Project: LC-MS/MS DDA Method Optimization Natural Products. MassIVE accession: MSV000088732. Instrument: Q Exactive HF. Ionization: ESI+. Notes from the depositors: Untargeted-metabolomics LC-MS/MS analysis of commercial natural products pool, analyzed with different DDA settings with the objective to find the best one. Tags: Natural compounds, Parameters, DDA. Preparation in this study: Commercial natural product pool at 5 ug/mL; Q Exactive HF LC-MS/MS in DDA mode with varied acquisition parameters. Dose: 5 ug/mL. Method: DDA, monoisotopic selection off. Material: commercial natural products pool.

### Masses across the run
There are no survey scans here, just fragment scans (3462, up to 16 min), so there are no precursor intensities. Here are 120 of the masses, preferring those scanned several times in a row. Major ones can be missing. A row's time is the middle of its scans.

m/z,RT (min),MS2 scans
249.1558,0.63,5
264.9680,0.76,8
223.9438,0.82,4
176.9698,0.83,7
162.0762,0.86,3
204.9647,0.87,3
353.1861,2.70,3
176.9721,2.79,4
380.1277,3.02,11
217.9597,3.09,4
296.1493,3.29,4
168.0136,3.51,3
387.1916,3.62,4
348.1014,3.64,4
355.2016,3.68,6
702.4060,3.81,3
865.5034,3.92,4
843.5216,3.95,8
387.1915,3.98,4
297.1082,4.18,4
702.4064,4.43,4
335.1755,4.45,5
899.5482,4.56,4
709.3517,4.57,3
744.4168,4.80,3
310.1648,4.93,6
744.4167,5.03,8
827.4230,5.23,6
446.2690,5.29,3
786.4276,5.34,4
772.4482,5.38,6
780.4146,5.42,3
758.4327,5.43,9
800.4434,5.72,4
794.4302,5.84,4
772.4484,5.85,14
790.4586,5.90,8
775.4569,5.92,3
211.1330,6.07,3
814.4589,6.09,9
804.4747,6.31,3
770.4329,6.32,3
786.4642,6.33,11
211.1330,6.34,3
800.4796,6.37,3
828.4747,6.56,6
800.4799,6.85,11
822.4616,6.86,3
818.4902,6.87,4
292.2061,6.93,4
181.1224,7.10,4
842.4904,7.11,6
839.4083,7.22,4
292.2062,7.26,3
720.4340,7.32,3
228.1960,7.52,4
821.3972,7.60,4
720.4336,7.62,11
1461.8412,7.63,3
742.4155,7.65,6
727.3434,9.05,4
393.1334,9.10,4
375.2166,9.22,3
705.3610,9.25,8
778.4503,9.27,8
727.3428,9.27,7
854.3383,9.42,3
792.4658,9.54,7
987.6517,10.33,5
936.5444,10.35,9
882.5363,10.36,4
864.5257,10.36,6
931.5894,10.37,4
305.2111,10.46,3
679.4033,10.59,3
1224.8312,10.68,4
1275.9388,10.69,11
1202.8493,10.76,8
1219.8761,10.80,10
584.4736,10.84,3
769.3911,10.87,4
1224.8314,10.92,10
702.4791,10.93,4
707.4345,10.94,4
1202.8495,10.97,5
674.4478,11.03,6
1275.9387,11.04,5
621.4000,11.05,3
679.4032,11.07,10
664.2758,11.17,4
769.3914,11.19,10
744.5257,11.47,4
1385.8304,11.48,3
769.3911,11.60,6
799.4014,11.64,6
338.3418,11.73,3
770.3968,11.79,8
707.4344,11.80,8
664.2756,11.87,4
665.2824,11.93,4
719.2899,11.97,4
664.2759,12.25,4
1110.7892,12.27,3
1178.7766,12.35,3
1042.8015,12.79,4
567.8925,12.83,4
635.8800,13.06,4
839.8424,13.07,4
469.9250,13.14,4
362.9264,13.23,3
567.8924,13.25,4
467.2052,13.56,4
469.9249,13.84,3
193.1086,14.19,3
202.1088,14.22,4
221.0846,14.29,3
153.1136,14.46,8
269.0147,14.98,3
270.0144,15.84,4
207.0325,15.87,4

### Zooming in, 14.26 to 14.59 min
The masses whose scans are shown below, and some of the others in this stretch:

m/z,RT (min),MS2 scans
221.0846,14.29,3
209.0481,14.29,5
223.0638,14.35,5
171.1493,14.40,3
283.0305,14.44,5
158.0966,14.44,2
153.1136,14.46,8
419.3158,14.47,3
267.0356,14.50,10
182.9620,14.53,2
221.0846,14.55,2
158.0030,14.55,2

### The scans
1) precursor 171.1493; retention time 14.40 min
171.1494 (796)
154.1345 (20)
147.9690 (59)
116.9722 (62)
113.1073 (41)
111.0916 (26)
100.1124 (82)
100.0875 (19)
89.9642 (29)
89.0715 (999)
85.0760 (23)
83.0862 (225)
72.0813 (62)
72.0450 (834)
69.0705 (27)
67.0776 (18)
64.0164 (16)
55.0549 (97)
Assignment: C9H19N2O+; most likely C9H18N2O as [M+H]+. No structure assigned.
Possible structures for C9H18N2O [M+H]+ (probability):
  3-Cyclohexyl-1,1-dimethylurea, CN(C)C(=O)NC1CCCCC1 0.15
  other 0.85
Peak assignments:
  55.0549 C4H7+ (loss of C5H12N2O)
  72.0450 C3H6NO+ (loss of C6H13N)
  72.0813 C4H10N+ (loss of C5H9NO)
  83.0862 C6H11+ (loss of C3H8N2O)
  89.0715 C3H9N2O+ (loss of C6H10)
  100.1124 C6H14N+ (loss of C3H5NO)
  113.1073 C6H13N2+ (loss of C3H6O)
  171.1494 C9H19N2O+ precursor

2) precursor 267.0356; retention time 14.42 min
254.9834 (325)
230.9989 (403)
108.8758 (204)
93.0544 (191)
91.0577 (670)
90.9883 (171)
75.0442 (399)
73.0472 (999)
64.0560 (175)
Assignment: Likely metal adduct ion.

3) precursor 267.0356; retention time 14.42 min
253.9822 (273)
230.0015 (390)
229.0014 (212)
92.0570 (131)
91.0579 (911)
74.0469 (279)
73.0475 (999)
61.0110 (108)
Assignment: Likely metal adduct ion. A better scan would help confirm this.

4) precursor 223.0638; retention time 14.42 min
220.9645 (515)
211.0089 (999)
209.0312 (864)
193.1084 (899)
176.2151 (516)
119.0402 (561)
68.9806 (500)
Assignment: Likely inorganic or metal-containing ion. A better scan would help confirm this.

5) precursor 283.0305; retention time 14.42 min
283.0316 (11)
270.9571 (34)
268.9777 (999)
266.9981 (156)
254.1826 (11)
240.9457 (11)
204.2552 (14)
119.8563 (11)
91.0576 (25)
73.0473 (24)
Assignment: Likely inorganic or metal-containing ion.

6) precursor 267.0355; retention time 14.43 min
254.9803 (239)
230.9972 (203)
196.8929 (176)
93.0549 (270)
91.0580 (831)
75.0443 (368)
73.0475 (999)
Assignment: Likely metal adduct ion.

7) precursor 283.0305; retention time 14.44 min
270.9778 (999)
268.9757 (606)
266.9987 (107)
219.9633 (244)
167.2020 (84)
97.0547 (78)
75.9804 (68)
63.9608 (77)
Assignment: Likely inorganic or metal-containing ion.

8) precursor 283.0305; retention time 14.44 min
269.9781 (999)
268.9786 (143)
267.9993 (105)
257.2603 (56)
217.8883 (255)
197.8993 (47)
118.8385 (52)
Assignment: Likely inorganic or metal-containing ion. A better scan would help confirm this.

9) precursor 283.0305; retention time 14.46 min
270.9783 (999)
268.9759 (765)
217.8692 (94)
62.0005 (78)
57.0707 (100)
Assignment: Likely inorganic or metal-containing ion.

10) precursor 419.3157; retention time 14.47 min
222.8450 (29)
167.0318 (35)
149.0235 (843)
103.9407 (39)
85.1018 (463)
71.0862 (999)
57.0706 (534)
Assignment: C26H43O4+; most likely C26H42O4 as [M+H]+. No structure assigned. Class: Benzene and substituted derivatives.
Peak assignments:
  57.0706 C4H9+
  71.0862 C5H11+
  85.1018 C6H13+
  149.0235 C8H5O3+

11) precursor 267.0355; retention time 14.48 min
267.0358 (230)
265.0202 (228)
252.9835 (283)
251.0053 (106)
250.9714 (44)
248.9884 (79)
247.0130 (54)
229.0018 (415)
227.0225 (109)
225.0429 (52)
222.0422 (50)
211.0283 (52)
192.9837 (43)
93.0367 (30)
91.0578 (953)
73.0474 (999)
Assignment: Likely metal adduct ion. A better scan would help confirm this.

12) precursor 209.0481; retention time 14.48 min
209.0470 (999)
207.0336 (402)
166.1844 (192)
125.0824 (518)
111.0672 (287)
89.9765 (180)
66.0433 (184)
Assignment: Likely siloxane background ion. A better scan would help confirm this.

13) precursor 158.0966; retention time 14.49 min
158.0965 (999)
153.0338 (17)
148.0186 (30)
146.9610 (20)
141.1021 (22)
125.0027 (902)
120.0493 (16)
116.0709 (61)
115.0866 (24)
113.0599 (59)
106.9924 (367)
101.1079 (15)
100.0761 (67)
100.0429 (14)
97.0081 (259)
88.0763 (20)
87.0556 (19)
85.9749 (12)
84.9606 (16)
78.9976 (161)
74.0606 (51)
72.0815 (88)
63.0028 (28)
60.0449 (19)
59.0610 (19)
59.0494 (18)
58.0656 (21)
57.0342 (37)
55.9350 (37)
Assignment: The ion is C11H12N+. A better scan would help confirm this. Much of the strong signal is not assigned to this ion.

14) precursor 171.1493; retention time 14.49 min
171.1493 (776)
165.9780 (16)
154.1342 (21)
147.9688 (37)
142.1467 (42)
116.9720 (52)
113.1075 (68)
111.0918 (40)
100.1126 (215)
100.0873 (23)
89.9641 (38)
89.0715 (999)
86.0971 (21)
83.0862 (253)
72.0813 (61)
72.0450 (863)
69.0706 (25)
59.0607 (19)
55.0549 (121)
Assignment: C9H19N2O+; most likely C9H18N2O as [M+H]+. No structure assigned.
Possible structures for C9H18N2O [M+H]+ (probability):
  3-Cyclohexyl-1,1-dimethylurea, CN(C)C(=O)NC1CCCCC1 0.15
  other 0.85
Peak assignments:
  55.0549 C4H7+ (loss of C5H12N2O)
  72.0450 C3H6NO+ (loss of C6H13N)
  72.0813 C4H10N+ (loss of C5H9NO)
  83.0862 C6H11+ (loss of C3H8N2O)
  89.0715 C3H9N2O+ (loss of C6H10)
  100.1126 C6H14N+ (loss of C3H5NO)
  111.0918 C6H11N2+ (loss of C3H8O)
  113.1075 C6H13N2+ (loss of C3H6O)
  171.1493 C9H19N2O+ precursor

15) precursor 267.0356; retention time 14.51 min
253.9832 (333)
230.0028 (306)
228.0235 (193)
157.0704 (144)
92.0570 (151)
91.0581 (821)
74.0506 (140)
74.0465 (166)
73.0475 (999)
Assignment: Likely metal adduct ion. A better scan would help confirm this.

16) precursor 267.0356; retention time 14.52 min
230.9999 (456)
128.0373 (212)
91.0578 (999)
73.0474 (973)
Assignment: Likely metal adduct ion. A better scan would help confirm this.

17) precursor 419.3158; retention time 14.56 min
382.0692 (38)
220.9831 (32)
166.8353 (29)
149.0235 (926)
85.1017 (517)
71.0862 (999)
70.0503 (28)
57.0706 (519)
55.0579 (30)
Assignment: C26H43O4+; most likely C26H42O4 as [M+H]+. No structure assigned.
Peak assignments:
  57.0706 C4H9+
  71.0862 C5H11+
  85.1017 C6H13+
  149.0235 C8H5O3+

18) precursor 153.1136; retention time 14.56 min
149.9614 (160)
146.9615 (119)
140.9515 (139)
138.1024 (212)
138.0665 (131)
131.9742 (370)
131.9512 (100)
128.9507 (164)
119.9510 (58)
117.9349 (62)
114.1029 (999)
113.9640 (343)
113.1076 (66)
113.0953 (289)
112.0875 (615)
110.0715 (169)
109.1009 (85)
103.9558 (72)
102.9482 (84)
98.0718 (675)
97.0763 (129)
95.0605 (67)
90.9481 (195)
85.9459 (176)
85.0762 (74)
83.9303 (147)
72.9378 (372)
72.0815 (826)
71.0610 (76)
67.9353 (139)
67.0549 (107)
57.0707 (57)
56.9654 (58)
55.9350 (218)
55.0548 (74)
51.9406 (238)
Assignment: The ion is C7H13N4+. A better scan would help confirm this.
Peak assignments:
  55.0548 C4H7+ (loss of C3H6N4)
  57.0707 C4H9+ (loss of C3H4N4)
  67.0549 C5H7+ (loss of C2H6N4)
  71.0610 C3H7N2+ (loss of C4H6N2)
  72.0815 C4H10N+ (loss of C3H3N3)
  85.0762 C4H9N2+ (loss of C3H4N2)
  95.0605 C5H7N2+ (loss of C2H6N2)
  97.0763 C5H9N2+ (loss of C2H4N2)
  98.0718 C4H8N3+ (loss of C3H5N)
  110.0715 C5H8N3+ (loss of C2H5N)
  112.0875 C5H10N3+ (loss of C2H3N)
  113.1076 C6H13N2+ (loss of CN2)
  114.1029 C5H12N3+ (loss of C2HN)

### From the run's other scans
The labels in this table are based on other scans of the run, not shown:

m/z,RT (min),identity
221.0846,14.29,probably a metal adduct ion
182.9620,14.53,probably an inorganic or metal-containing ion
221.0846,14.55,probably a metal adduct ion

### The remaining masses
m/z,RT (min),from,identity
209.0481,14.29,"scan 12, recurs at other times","probably a siloxane background ion (perhaps background, or a peak's tail)"
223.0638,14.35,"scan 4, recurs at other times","probably an inorganic or metal-containing ion (perhaps background, or a peak's tail)"
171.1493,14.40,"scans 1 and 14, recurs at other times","probably C9H18N2O [M+H]+ (perhaps background, or a peak's tail)"
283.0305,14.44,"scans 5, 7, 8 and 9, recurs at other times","probably an inorganic or metal-containing ion (perhaps background, or a peak's tail)"
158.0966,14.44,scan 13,probably C11H12N+ (the spectrum may be mixed)
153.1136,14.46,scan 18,probably C7H13N4+
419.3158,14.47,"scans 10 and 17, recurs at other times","probably C26H42O4 [M+H]+ (perhaps background, or a peak's tail)"
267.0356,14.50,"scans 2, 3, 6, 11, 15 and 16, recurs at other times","probably a metal adduct ion (perhaps background, or a peak's tail)"
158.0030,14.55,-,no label